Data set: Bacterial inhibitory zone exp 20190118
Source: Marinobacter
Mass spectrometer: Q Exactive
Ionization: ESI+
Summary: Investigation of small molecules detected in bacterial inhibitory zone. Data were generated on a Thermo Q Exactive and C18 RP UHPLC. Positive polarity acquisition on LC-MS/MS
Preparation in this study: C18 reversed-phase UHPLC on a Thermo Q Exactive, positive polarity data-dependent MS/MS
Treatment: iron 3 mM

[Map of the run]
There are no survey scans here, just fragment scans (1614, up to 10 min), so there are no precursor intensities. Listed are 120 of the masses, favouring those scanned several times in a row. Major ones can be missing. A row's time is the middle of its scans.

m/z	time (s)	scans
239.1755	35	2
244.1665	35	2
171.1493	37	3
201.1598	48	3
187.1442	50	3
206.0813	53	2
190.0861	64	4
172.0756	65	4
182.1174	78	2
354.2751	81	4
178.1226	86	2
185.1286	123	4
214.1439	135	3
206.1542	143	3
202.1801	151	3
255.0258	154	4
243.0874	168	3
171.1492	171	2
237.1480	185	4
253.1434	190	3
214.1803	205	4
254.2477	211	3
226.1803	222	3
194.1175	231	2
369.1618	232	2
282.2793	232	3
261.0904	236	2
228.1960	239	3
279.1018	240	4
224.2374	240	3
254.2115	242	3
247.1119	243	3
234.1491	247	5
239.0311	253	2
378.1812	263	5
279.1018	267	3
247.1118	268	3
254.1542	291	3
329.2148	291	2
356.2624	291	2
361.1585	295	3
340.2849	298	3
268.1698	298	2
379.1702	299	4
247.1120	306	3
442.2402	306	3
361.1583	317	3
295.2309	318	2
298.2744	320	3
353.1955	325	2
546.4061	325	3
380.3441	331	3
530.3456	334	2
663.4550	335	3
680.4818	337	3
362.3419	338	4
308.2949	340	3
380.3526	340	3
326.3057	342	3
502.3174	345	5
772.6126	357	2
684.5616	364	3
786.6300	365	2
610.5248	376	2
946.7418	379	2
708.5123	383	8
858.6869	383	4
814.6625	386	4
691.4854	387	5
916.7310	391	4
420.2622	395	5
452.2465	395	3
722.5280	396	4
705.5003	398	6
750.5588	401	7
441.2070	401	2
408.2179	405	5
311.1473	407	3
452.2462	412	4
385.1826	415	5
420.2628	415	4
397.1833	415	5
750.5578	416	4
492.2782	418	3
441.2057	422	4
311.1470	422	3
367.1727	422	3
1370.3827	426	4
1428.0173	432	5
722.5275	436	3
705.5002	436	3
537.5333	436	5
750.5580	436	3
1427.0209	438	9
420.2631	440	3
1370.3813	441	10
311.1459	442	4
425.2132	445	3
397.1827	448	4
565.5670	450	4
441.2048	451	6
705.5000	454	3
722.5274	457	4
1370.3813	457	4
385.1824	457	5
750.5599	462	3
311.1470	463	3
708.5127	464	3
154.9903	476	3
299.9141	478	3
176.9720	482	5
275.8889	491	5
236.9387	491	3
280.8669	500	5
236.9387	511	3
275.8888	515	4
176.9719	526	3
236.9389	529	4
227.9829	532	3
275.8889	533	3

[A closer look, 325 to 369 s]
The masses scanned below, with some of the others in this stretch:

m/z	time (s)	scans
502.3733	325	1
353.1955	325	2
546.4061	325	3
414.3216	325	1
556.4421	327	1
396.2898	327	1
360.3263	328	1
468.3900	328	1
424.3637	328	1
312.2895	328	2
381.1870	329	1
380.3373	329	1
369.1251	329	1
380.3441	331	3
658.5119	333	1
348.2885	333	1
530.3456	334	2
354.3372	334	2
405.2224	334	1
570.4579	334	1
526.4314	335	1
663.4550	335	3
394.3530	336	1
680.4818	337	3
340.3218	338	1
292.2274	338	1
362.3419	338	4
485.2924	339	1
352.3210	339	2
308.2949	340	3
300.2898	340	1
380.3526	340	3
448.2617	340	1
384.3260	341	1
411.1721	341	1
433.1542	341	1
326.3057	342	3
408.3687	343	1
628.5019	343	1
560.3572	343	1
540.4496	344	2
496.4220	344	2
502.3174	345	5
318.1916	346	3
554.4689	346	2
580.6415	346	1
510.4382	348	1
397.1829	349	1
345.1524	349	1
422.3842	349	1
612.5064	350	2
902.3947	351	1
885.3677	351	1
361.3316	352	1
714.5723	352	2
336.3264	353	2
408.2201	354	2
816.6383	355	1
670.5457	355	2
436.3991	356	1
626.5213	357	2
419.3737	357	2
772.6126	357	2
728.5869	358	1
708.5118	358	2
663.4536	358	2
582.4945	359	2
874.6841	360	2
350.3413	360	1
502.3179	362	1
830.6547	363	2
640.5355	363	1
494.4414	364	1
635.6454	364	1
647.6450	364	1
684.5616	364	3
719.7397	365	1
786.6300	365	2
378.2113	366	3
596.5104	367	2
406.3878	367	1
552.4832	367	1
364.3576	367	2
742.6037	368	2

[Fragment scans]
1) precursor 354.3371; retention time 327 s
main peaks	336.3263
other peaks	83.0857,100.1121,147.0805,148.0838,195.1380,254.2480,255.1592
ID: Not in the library, but it fragments like 3-hydroxyhexadecanoyl amylamine (CCCCCCCCCCCCCC(O)CC(=O)NCCCCC) offset by +12.0000 = +C. So [M+H]+ of C22H43NO2. The formula is firmer than the structure.
Peaks:
  m/z 336.3263 C22H42NO+
  m/z 254.2480 C16H32NO+
  m/z 100.1121 C6H14N+
  m/z 83.0857 C6H11+

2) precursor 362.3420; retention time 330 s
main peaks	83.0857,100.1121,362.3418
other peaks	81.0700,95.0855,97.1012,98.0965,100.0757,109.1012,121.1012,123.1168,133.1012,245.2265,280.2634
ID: The ion is C24H44NO+.
Peaks:
  m/z 362.3418 C24H44NO+ precursor
  m/z 280.2634 C18H34NO+
  m/z 245.2265 C18H29+
  m/z 133.1012 C10H13+
  m/z 123.1168 C9H15+
  m/z 121.1012 C9H13+
  m/z 109.1012 C8H13+
  m/z 100.1121 C6H14N+
  m/z 100.0757 C5H10NO+
  m/z 98.0965 C6H12N+
  m/z 97.1012 C7H13+
  m/z 95.0855 C7H11+
  m/z 83.0857 C6H11+
  m/z 81.0700 C6H9+

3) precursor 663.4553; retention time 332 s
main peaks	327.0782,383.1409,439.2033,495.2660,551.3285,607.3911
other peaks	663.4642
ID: Putatively Tris(2,4-di-tert-butylphenyl)phosphate (C42H63O4P, [M+H]+): CC(C)(C)c1ccc(OP(=O)(Oc2ccc(C(C)(C)C)cc2C(C)(C)C)Oc2ccc(C(C)(C)C)cc2C(C)(C)C)c(C(C)(C)C)c1. Belongs to Organic phosphoric acids and derivatives.
Peaks:
  m/z 607.3911 C38H56O4P+
  m/z 551.3285 C34H48O4P+
  m/z 495.2660 C30H40O4P+
  m/z 439.2033 C26H32O4P+
  m/z 383.1409 C22H24O4P+

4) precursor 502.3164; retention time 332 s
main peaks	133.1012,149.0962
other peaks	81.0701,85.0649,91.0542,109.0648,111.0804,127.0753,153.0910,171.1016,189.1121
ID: [M+NH4]+ of C29H40O6; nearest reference CCCc1ccc(C2OC(C(O)CO)C3OC(c4ccc(CCC)cc4)OC(CCC)C3O2)cc1, or a close isomer.
Peaks:
  m/z 189.1121 C9H17O4+
  m/z 171.1016 C9H15O3+
  m/z 153.0910 C9H13O2+
  m/z 149.0962 C10H13O+
  m/z 133.1012 C10H13+
  m/z 109.0648 C7H9O+
  m/z 91.0542 C7H7+
  m/z 85.0649 C5H9O+

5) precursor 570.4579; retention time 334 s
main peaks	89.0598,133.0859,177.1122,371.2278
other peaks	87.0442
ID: Likely formula C29H60O9 ([M+NH4]+, ion C29H64NO9+). Class: Organooxygen compounds.
Peaks:
  m/z 371.2278 C16H35O9+
  m/z 177.1122 C8H17O4+
  m/z 133.0859 C6H13O3+
  m/z 89.0598 C4H9O2+
  m/z 87.0442 C4H7O2+
Ranked candidates for C29H60O9 [M+NH4]+:
  26% CCCCCCCCCCCC(C)OCCOCCOCCOCCOCCOCCOCCOCCO
  14% CCCCCCCCCCCCCOCCOCCOCCOCCOCCOCCOCCOCCO
  4% CCCCCCCCCCC(CC)OCCOCCOCCOCCOCCOCCOCCOCCO (in silico)
  3% CCCCCCC(CCCCCC)OCCOCCOCCOCCOCCOCCOCCOCCO (in silico)
  53% other

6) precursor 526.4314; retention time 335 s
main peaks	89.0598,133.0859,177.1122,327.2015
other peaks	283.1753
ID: Likely formula C27H56O8 ([M+NH4]+, ion C27H60NO8+). Class: Organooxygen compounds.
Peaks:
  m/z 327.2015 C14H31O8+
  m/z 283.1753 C12H27O7+
Ranked candidates for C27H56O8 [M+NH4]+:
  19% CCCCCCCCCCCCCOCCOCCOCCOCCOCCOCCOCCO
  10% CCCCCCCCCCCC(C)OCCOCCOCCOCCOCCOCCOCCO (in silico)
  71% other

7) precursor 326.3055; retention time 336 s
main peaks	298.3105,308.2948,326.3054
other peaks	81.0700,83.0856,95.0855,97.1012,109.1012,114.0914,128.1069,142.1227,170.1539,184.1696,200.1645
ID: Likely formula C20H39NO2 ([M+H]+, ion C20H40NO2+).
Peaks:
  m/z 326.3054 C20H40NO2+ precursor
  m/z 308.2948 C20H38NO+
  m/z 298.3105 C19H40NO+
  m/z 200.1645 C11H22NO2+
  m/z 184.1696 C11H22NO+
  m/z 170.1539 C10H20NO+
  m/z 142.1227 C8H16NO+
  m/z 128.1069 C7H14NO+
  m/z 114.0914 C6H12NO+
  m/z 109.1012 C8H13+
  m/z 97.1012 C7H13+
  m/z 95.0855 C7H11+
  m/z 83.0856 C6H11+
  m/z 81.0700 C6H9+

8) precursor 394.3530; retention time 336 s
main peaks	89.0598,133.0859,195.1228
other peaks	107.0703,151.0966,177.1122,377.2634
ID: Likely formula C21H44O5 ([M+NH4]+, ion C21H48NO5+). Class: Organooxygen compounds.
Peaks:
  m/z 195.1228 C8H19O5+
  m/z 151.0966 C6H15O4+
  m/z 107.0703 C4H11O3+
Ranked candidates for C21H44O5 [M+NH4]+:
  13% 2-[2-[2-(2-tridecoxyethoxy)ethoxy]ethoxy]ethanol, CCCCCCCCCCCCCOCCOCCOCCOCCO
  6% 2-[2-[2-(2-tridecan-7-yloxyethoxy)ethoxy]ethoxy]ethanol, CCCCCCC(CCCCCC)OCCOCCOCCOCCO
  4% CCCCCCCCCCCC(C)OCCOCCOCCOCCO (in silico)
  77% other

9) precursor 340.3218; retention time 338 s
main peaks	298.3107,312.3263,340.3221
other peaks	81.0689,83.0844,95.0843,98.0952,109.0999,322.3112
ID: Losses from the precursor: CO to 312.3263, C2H2O to 298.3107. Candidate ion formulas, none certain: C21H42NO2+, score 0.82. If right, neutral C21H41NO2, [M+H]+. Under C21H42NO2+: peaks explained: 322.3112 C21H40NO+, 312.3263 C20H42NO+, 298.3107 C19H40NO+.

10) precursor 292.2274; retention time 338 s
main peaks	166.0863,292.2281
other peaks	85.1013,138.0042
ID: Likely formula C18H29NO2 ([M+H]+, ion C18H30NO2+).
Peaks:
  m/z 292.2281 C18H30NO2+ precursor
  m/z 166.0863 C9H12NO2+
  m/z 85.1013 C6H13+
Ranked candidates for C18H29NO2 [M+H]+:
  24% 2-(nonan-2-ylamino)-3-phenylpropanoic acid, CCCCCCCC(C)NC(Cc1ccccc1)C(=O)O
  76% other

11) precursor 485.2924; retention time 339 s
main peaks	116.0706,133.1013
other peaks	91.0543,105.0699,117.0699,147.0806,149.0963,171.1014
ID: Low-mass fragments fit 149.0963 C10H13O+, 133.1013 C10H13+, 117.0699 C9H9+, 116.0706 C5H10NO2+, 105.0699 C8H9+, 91.0543 C7H7+.

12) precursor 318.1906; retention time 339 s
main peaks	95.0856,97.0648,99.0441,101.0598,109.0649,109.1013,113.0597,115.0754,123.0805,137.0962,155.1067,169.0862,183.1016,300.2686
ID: Likely formula C15H24O6 ([M+NH4]+, ion C15H28NO6+).
Peaks:
  m/z 183.1016 C10H15O3+
  m/z 169.0862 C9H13O3+
  m/z 155.1067 C9H15O2+
  m/z 137.0962 C9H13O+
  m/z 115.0754 C6H11O2+
  m/z 113.0597 C6H9O2+
  m/z 109.1013 C8H13+
  m/z 109.0649 C7H9O+
  m/z 101.0598 C5H9O2+
  m/z 99.0441 C5H7O2+
  m/z 97.0648 C6H9O+
  m/z 95.0856 C7H11+

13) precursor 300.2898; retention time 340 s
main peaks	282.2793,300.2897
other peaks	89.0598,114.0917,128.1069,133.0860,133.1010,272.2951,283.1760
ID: The ion is C18H38NO2+. May be an in-source fragment.
Peaks:
  m/z 300.2897 C18H38NO2+ precursor
  m/z 282.2793 C18H36NO+
  m/z 272.2951 C17H38NO+
  m/z 133.1010 C10H13+
  m/z 128.1069 C7H14NO+
  m/z 114.0917 C6H12NO+

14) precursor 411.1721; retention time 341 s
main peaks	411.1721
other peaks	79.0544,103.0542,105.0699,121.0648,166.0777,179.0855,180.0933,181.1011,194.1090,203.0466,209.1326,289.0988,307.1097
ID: Likely formula C24H27O4P ([M+H]+, ion C24H28O4P+).
Peaks:
  m/z 411.1721 C24H28O4P+ precursor
  m/z 307.1097 C16H20O4P+
  m/z 289.0988 C16H18O3P+
  m/z 209.1326 C16H17+
  m/z 203.0466 C8H12O4P+
  m/z 194.1090 C15H14+•
  m/z 181.1011 C14H13+
  m/z 180.0933 C14H12+•
  m/z 179.0855 C14H11+
  m/z 166.0777 C13H10+•
  m/z 121.0648 C8H9O+
  m/z 105.0699 C8H9+
  m/z 103.0542 C8H7+
  m/z 79.0544 C6H7+

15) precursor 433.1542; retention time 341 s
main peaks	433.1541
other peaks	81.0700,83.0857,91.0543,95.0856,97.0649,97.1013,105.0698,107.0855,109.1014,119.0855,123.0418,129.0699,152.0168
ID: Elutes with scan 14, and together they fit one molecule, C24H27O4P, as [M+H]+ there and [M+Na]+ here. That would make the ion C24H27NaO4P+.
Peaks:
  m/z 433.1541 C24H27NaO4P+ precursor
  m/z 129.0699 C10H9+
  m/z 119.0855 C9H11+
  m/z 109.1014 C8H13+
  m/z 107.0855 C8H11+
  m/z 105.0698 C8H9+
  m/z 97.1013 C7H13+
  m/z 97.0649 C6H9O+
  m/z 95.0856 C7H11+
  m/z 91.0543 C7H7+
  m/z 83.0857 C6H11+
  m/z 81.0700 C6H9+

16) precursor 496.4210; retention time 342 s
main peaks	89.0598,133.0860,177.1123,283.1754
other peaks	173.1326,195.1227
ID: Likely formula C26H54O7 ([M+NH4]+, ion C26H58NO7+). Class: Organooxygen compounds.
Peaks:
  m/z 283.1754 C12H27O7+
  m/z 195.1227 C8H19O5+
  m/z 173.1326 C13H17+

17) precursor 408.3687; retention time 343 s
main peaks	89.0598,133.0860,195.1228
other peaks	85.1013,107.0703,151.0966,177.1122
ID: Tentatively 2-[2-[2-(2-tetradecoxyethoxy)ethoxy]ethoxy]ethanol, CCCCCCCCCCCCCCOCCOCCOCCOCCO or a related isomer (C22H46O5, [M+NH4]+). Class: Organooxygen compounds.
Peaks:
  m/z 195.1228 C8H19O5+
  m/z 151.0966 C6H15O4+
  m/z 107.0703 C4H11O3+
  m/z 85.1013 C6H13+

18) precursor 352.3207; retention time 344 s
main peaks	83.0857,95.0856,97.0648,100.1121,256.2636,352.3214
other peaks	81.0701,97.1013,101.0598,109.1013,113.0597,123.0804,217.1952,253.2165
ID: Likely formula C22H41NO2 ([M+H]+, ion C22H42NO2+).
Peaks:
  m/z 352.3214 C22H42NO2+ precursor
  m/z 256.2636 C16H34NO+
  m/z 253.2165 C16H29O2+
  m/z 113.0597 C6H9O2+
  m/z 109.1013 C8H13+
  m/z 101.0598 C5H9O2+
  m/z 100.1121 C6H14N+
  m/z 97.1013 C7H13+
  m/z 97.0648 C6H9O+
  m/z 95.0856 C7H11+
  m/z 83.0857 C6H11+
  m/z 81.0701 C6H9+

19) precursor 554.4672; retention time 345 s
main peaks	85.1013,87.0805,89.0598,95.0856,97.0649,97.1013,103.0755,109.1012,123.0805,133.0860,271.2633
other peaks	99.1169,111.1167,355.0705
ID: Low-mass fragments fit 133.0860 C6H13O3+, 111.1167 C8H15+, 109.1012 C8H13+, 103.0755 C5H11O2+, 99.1169 C7H15+, 97.1013 C7H13+, 97.0649 C6H9O+, 95.0856 C7H11+, 89.0598 C4H9O2+, 87.0805 C5H11O+, 85.1013 C6H13+.

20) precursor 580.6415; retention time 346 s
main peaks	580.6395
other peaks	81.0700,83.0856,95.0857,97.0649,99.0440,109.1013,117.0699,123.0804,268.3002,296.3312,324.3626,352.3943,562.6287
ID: Likely formula C39H81NO ([M+H]+, ion C39H82NO+).
Peaks:
  m/z 580.6395 C39H82NO+ precursor
  m/z 562.6287 C39H80N+
  m/z 352.3943 C24H50N+
  m/z 324.3626 C22H46N+
  m/z 296.3312 C20H42N+
  m/z 268.3002 C18H38N+
  m/z 109.1013 C8H13+
  m/z 95.0857 C7H11+
  m/z 83.0856 C6H11+
  m/z 81.0700 C6H9+

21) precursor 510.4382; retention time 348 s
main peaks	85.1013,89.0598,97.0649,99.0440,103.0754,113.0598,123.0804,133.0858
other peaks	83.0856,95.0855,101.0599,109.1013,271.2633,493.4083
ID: Tentatively CCCCCCCCCCCCCCCOCCOCCOCCOCCOCCOCCO or a related isomer (C27H56O7, [M+NH4]+).
Peaks:
  m/z 271.2633 C17H35O2+
  m/z 113.0598 C6H9O2+
  m/z 109.1013 C8H13+
  m/z 103.0754 C5H11O2+
  m/z 101.0599 C5H9O2+
  m/z 99.0440 C5H7O2+
  m/z 97.0649 C6H9O+
  m/z 95.0855 C7H11+
  m/z 85.1013 C6H13+
  m/z 83.0856 C6H11+
Ranked candidates for C27H56O7 [M+NH4]+:
  29% CCCCCCCCCCCCCCCOCCOCCOCCOCCOCCOCCO
  8% CCCCCCCCCCCCOCC(C)OCC(C)OCC(C)OCCOCCOCCO
  4% CCCCCCCCCCCCCOCCOCCOCCOCCOCCOCCOCC
  59% other

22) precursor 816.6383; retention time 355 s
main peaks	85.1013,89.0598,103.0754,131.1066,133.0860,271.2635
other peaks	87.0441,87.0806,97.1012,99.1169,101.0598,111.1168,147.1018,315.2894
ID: Tentatively CCCCCCCCCCCCCOCCOCCOCCOCCOCCOCCOCCOCCOCCOCCOCCOCCOCCCCC or a related isomer (C42H86O13, [M+NH4]+).
Peaks:
  m/z 315.2894 C19H39O3+
  m/z 271.2635 C17H35O2+
  m/z 147.1018 C7H15O3+
  m/z 133.0860 C6H13O3+
  m/z 131.1066 C7H15O2+
  m/z 111.1168 C8H15+
  m/z 103.0754 C5H11O2+
  m/z 101.0598 C5H9O2+
  m/z 99.1169 C7H15+
  m/z 97.1012 C7H13+
  m/z 89.0598 C4H9O2+
  m/z 87.0806 C5H11O+
  m/z 87.0441 C4H7O2+
  m/z 85.1013 C6H13+

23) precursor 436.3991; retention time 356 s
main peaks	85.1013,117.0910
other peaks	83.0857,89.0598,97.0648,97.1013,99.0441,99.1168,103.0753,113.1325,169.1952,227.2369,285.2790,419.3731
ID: Tentatively 2-[2-[2-(2-hexadecoxyethoxy)ethoxy]ethoxy]ethanol, CCCCCCCCCCCCCCCCOCCOCCOCCOCCO or a related isomer (C24H50O5, [M+NH4]+). Class: Organooxygen compounds.
Peaks:
  m/z 419.3731 C24H51O5+
  m/z 227.2369 C15H31O+
  m/z 169.1952 C12H25+
  m/z 117.0910 C6H13O2+
  m/z 113.1325 C8H17+
  m/z 103.0753 C5H11O2+
  m/z 99.1168 C7H15+
  m/z 99.0441 C5H7O2+
  m/z 97.1013 C7H13+
  m/z 97.0648 C6H9O+
  m/z 85.1013 C6H13+
  m/z 83.0857 C6H11+
Ranked candidates for C24H50O5 [M+NH4]+:
  43% 2-[2-[2-(2-hexadecoxyethoxy)ethoxy]ethoxy]ethanol, CCCCCCCCCCCCCCCCOCCOCCOCCOCCO
  8% CCCCCCCCCCCCOCC(C)OCC(C)OCC(C)OCC(C)O
  3% CCCCCCCCCCCCCCCOCC(C)OCCOCCOCCO (in silico)
  46% other

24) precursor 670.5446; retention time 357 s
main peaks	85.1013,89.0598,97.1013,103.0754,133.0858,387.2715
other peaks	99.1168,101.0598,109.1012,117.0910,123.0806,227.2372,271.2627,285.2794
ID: Tentatively CCCCCCCCCCCCOCC(C)OCC(C)OCC(C)OCC(C)OCC(C)OCCOCCOCCOCCO or a related isomer (C35H72O10, [M+NH4]+). Class: Organooxygen compounds.
Peaks:
  m/z 285.2794 C18H37O2+
  m/z 271.2627 C17H35O2+
  m/z 227.2372 C15H31O+
  m/z 117.0910 C6H13O2+
  m/z 109.1012 C8H13+
  m/z 103.0754 C5H11O2+
  m/z 101.0598 C5H9O2+
  m/z 99.1168 C7H15+
  m/z 97.1013 C7H13+
  m/z 85.1013 C6H13+

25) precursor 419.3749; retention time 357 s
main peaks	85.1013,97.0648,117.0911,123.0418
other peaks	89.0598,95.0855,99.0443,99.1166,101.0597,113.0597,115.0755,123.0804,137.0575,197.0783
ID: Elutes with scan 23, and together they fit one molecule, C24H50O5, as [M+NH4]+ there and [M+H]+ here. From this scan alone: Low-mass fragments fit 117.0911 C6H13O2+, 115.0755 C6H11O2+, 113.0597 C6H9O2+, 101.0597 C5H9O2+, 99.1166 C7H15+, 99.0443 C5H7O2+, 97.0648 C6H9O+, 95.0855 C7H11+, 89.0598 C4H9O2+, 85.1013 C6H13+.

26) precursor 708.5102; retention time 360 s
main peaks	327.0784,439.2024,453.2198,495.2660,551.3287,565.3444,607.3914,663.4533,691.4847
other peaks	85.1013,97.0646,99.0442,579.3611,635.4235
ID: Losses from the precursor: NH3 to 691.4847, C2H7N to 663.4533. Low-mass fragments fit 99.0442 C5H7O2+, 97.0646 C6H9O+, 85.1013 C6H13+.

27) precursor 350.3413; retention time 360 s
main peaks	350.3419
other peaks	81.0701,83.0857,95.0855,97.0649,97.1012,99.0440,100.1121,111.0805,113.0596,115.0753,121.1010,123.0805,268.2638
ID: Low-mass fragments fit 121.1010 C9H13+, 115.0753 C6H11O2+, 113.0596 C6H9O2+, 111.0805 C7H11O+, 100.1121 C6H14N+, 99.0440 C5H7O2+, 97.1012 C7H13+, 97.0649 C6H9O+, 95.0855 C7H11+, 83.0857 C6H11+, 81.0701 C6H9+. Candidate ion formulas, none certain: C23H44NO+, score 0.35.

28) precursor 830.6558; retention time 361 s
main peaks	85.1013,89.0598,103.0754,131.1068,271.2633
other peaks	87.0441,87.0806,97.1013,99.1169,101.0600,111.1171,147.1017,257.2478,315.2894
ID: Likely formula C43H88O13 ([M+NH4]+, ion C43H92NO13+). Class: Organooxygen compounds.
Peaks:
  m/z 315.2894 C19H39O3+
  m/z 271.2633 C17H35O2+
  m/z 257.2478 C16H33O2+
  m/z 147.1017 C7H15O3+
  m/z 131.1068 C7H15O2+
  m/z 111.1171 C8H15+
  m/z 103.0754 C5H11O2+
  m/z 101.0600 C5H9O2+
  m/z 99.1169 C7H15+
  m/z 97.1013 C7H13+
  m/z 89.0598 C4H9O2+
  m/z 87.0806 C5H11O+
  m/z 87.0441 C4H7O2+
  m/z 85.1013 C6H13+

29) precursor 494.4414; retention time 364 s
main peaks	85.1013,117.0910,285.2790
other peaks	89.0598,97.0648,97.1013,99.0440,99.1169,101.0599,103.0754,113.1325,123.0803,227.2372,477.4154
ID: Likely formula C27H56O6 ([M+NH4]+, ion C27H60NO6+). Class: Organooxygen compounds.
Peaks:
  m/z 477.4154 C27H57O6+
  m/z 227.2372 C15H31O+
  m/z 117.0910 C6H13O2+
  m/z 113.1325 C8H17+
  m/z 103.0754 C5H11O2+
  m/z 101.0599 C5H9O2+
  m/z 99.1169 C7H15+
  m/z 99.0440 C5H7O2+
  m/z 97.1013 C7H13+
  m/z 97.0648 C6H9O+
  m/z 85.1013 C6H13+
Ranked candidates for C27H56O6 [M+NH4]+:
  20% CCCCCCCCCCCCOCC(C)OCC(C)OCC(C)OCC(C)OCC(C)O (in silico)
  7% CCCCCCCCCCCCOC(C)COC(C)COC(C)COC(C)COC(C)CO
  73% other

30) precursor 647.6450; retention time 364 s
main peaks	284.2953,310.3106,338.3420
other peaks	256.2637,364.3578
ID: Ion formula probably C42H83N2O2+.
Peaks:
  m/z 364.3578 C24H46NO+
  m/z 338.3420 C22H44NO+
  m/z 310.3106 C20H40NO+
  m/z 284.2953 C18H38NO+
  m/z 256.2637 C16H34NO+

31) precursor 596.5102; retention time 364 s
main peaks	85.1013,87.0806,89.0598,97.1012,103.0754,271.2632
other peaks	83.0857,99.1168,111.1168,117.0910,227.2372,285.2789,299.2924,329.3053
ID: Likely formula C32H66O8 ([M+NH4]+, ion C32H70NO8+). Class: Organooxygen compounds.
Peaks:
  m/z 285.2789 C18H37O2+
  m/z 271.2632 C17H35O2+
  m/z 227.2372 C15H31O+
  m/z 117.0910 C6H13O2+
  m/z 111.1168 C8H15+
  m/z 103.0754 C5H11O2+
  m/z 99.1168 C7H15+
  m/z 97.1012 C7H13+
  m/z 87.0806 C5H11O+
  m/z 85.1013 C6H13+
  m/z 83.0857 C6H11+

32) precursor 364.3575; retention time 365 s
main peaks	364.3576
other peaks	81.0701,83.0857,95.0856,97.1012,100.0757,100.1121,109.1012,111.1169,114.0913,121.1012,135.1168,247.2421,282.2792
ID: The ion is C24H46NO+.
Peaks:
  m/z 364.3576 C24H46NO+ precursor
  m/z 282.2792 C18H36NO+
  m/z 247.2421 C18H31+
  m/z 135.1168 C10H15+
  m/z 121.1012 C9H13+
  m/z 114.0913 C6H12NO+
  m/z 111.1169 C8H15+
  m/z 109.1012 C8H13+
  m/z 100.1121 C6H14N+
  m/z 100.0757 C5H10NO+
  m/z 97.1012 C7H13+
  m/z 95.0856 C7H11+
  m/z 83.0857 C6H11+
  m/z 81.0701 C6H9+

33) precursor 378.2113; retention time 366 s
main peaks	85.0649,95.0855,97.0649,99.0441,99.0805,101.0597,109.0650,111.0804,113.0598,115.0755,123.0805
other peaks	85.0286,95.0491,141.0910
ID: The ion is C17H32NO8+. This scan alone may not settle the call.
Peaks:
  m/z 141.0910 C8H13O2+
  m/z 115.0755 C6H11O2+
  m/z 113.0598 C6H9O2+
  m/z 111.0804 C7H11O+
  m/z 109.0650 C7H9O+
  m/z 101.0597 C5H9O2+
  m/z 99.0805 C6H11O+
  m/z 99.0441 C5H7O2+
  m/z 97.0649 C6H9O+
  m/z 95.0855 C7H11+
  m/z 95.0491 C6H7O+
  m/z 85.0649 C5H9O+
  m/z 85.0286 C4H5O2+
Ranked candidates for C17H28O8 [M+NH4]+:
  20% C(OCC(COCC1CO1)(COCC1CO1)COCC1CO1)C1CO1
  80% other

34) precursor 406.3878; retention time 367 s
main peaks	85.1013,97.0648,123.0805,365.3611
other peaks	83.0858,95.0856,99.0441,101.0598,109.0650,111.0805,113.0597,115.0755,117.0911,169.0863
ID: Low-mass fragments fit 169.0863 C9H13O3+, 117.0911 C6H13O2+, 115.0755 C6H11O2+, 113.0597 C6H9O2+, 111.0805 C7H11O+, 109.0650 C7H9O+, 101.0598 C5H9O2+, 99.0441 C5H7O2+, 97.0648 C6H9O+, 95.0856 C7H11+, 85.1013 C6H13+, 83.0858 C6H11+.

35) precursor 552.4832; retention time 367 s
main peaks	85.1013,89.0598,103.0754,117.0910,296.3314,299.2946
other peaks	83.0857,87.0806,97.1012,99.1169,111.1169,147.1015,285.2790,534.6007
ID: The ion is C30H66NO7+. Class: Organooxygen compounds.
Peaks:
  m/z 299.2946 C19H39O2+
  m/z 296.3314 C20H42N+
  m/z 285.2790 C18H37O2+
  m/z 147.1015 C7H15O3+
  m/z 117.0910 C6H13O2+
  m/z 111.1169 C8H15+
  m/z 103.0754 C5H11O2+
  m/z 99.1169 C7H15+
  m/z 97.1012 C7H13+
  m/z 87.0806 C5H11O+
  m/z 85.1013 C6H13+
  m/z 83.0857 C6H11+

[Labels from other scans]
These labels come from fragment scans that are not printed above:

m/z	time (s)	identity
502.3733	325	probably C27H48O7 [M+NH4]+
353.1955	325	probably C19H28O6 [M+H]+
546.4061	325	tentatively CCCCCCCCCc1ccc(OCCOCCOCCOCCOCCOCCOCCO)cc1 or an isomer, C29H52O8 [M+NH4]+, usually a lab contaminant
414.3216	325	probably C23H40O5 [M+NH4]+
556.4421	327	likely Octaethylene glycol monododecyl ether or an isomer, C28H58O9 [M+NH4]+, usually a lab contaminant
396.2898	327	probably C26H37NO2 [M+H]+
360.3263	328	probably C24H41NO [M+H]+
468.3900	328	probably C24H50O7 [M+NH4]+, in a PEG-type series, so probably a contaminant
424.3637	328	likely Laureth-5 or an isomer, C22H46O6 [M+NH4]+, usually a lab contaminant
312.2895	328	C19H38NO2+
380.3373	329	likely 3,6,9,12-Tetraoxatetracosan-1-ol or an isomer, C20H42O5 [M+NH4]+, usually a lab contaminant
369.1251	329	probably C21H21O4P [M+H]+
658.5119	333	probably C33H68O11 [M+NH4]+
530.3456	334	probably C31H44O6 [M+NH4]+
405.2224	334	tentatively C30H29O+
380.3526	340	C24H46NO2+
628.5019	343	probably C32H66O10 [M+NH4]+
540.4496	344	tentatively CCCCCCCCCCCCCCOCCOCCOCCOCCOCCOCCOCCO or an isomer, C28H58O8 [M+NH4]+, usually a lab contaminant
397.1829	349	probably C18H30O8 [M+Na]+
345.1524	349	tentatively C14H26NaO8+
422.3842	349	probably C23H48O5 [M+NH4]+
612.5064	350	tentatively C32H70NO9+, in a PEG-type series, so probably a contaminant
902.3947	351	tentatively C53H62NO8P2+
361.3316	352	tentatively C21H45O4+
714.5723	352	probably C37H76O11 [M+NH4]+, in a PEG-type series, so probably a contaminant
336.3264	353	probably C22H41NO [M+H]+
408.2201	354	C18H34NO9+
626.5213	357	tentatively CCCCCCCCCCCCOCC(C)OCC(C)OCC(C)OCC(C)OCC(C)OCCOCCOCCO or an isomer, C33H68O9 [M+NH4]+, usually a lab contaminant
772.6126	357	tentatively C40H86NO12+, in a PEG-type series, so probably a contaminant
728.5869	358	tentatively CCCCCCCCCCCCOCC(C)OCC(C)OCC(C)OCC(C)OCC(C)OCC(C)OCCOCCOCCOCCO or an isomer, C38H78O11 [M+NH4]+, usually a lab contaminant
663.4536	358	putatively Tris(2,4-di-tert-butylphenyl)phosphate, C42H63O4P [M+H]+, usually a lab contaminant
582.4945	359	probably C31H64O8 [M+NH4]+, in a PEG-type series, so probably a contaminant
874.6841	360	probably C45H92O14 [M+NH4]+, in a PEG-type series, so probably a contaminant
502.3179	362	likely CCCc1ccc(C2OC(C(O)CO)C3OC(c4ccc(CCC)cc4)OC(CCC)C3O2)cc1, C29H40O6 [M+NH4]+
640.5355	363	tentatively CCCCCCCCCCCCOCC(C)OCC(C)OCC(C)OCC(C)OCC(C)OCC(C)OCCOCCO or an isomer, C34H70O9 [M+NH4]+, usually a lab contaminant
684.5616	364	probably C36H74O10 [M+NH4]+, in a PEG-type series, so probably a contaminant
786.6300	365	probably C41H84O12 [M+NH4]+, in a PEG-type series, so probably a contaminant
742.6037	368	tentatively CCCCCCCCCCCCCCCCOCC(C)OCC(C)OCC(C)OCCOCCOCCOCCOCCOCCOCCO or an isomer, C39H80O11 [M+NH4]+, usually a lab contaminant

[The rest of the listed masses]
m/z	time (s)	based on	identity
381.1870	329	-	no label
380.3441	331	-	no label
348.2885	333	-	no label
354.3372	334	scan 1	probably C22H43NO2 [M+H]+
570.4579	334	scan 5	probably C29H60O9 [M+NH4]+, in a PEG-type series, so probably a contaminant
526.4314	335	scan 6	probably C27H56O8 [M+NH4]+, in a PEG-type series, so probably a contaminant
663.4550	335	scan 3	putatively Tris(2,4-di-tert-butylphenyl)phosphate, C42H63O4P [M+H]+, usually a lab contaminant
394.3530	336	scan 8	probably C21H44O5 [M+NH4]+, in a PEG-type series, so probably a contaminant
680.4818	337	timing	probably [M+NH4]+ of the molecule that gives 663.4550 (putatively Tris(2,4-di-tert-butylphenyl)phosphate), usually a lab contaminant
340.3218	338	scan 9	no label
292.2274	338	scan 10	probably C18H29NO2 [M+H]+
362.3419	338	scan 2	C24H44NO+
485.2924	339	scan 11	no label
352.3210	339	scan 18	probably C22H41NO2 [M+H]+
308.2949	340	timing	probably [M+H-H2O]+ of the molecule that gives 326.3057 (C20H39NO2)
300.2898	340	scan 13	C18H38NO2+
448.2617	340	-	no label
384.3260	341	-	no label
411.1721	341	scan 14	probably C24H27O4P [M+H]+
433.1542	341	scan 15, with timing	probably [M+Na]+ of the molecule that gives 411.1721 (C24H27O4P)
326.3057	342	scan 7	probably C20H39NO2 [M+H]+
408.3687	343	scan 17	tentatively 2-[2-[2-(2-tetradecoxyethoxy)ethoxy]ethoxy]ethanol or an isomer, C22H46O5 [M+NH4]+, usually a lab contaminant
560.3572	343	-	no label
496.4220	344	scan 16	probably C26H54O7 [M+NH4]+, in a PEG-type series, so probably a contaminant
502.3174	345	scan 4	tentatively CCCc1ccc(C2OC(C(O)CO)C3OC(c4ccc(CCC)cc4)OC(CCC)C3O2)cc1 or an isomer, C29H40O6 [M+NH4]+
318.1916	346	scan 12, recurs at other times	probably C15H24O6 [M+NH4]+ (perhaps background, or a peak's tail)
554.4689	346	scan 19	no label
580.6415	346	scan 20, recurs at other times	probably C39H81NO [M+H]+ (perhaps background, or a peak's tail)
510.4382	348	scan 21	tentatively CCCCCCCCCCCCCCCOCCOCCOCCOCCOCCOCCO or an isomer, C27H56O7 [M+NH4]+, usually a lab contaminant
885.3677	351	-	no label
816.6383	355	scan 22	tentatively CCCCCCCCCCCCCOCCOCCOCCOCCOCCOCCOCCOCCOCCOCCOCCOCCOCCCCC or an isomer, C42H86O13 [M+NH4]+, usually a lab contaminant
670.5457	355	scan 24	tentatively CCCCCCCCCCCCOCC(C)OCC(C)OCC(C)OCC(C)OCC(C)OCCOCCOCCOCCO or an isomer, C35H72O10 [M+NH4]+, usually a lab contaminant
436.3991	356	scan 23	tentatively 2-[2-[2-(2-hexadecoxyethoxy)ethoxy]ethoxy]ethanol or an isomer, C24H50O5 [M+NH4]+, usually a lab contaminant
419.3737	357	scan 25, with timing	probably [M+H]+ of the molecule that gives 436.3991 (C24H50O5), usually a lab contaminant
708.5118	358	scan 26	no label
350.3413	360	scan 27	no label
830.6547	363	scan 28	probably C43H88O13 [M+NH4]+, in a PEG-type series, so probably a contaminant
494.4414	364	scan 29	probably C27H56O6 [M+NH4]+, in a PEG-type series, so probably a contaminant
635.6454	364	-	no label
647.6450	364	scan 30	tentatively C42H83N2O2+
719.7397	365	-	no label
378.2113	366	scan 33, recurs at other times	probably C17H32NO8+ (perhaps background, or a peak's tail)
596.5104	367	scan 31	probably C32H66O8 [M+NH4]+, in a PEG-type series, so probably a contaminant
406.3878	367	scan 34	no label
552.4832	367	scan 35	C30H66NO7+, in a PEG-type series, so probably a contaminant
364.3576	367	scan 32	C24H46NO+

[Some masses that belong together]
- At 335 s, 2 masses probably come from one molecule, putatively Tris(2,4-di-tert-butylphenyl)phosphate (C42H63O4P), usually a lab contaminant: 663.4550 [M+H]+ and 680.4818 [M+NH4]+.
- At 341 s, 2 masses probably come from one molecule, C24H27O4P: 411.1721 [M+H]+ and 433.1542 [M+Na]+.
- At 342 s, 2 masses probably come from one molecule, C20H39NO2: 326.3057 [M+H]+ and 308.2949 [M+H-H2O]+.
- At 356 s, 2 masses probably come from one molecule, tentatively 2-[2-[2-(2-hexadecoxyethoxy)ethoxy]ethoxy]ethanol or an isomer (C24H50O5), usually a lab contaminant: 436.3991 [M+NH4]+ and 419.3737 [M+H]+.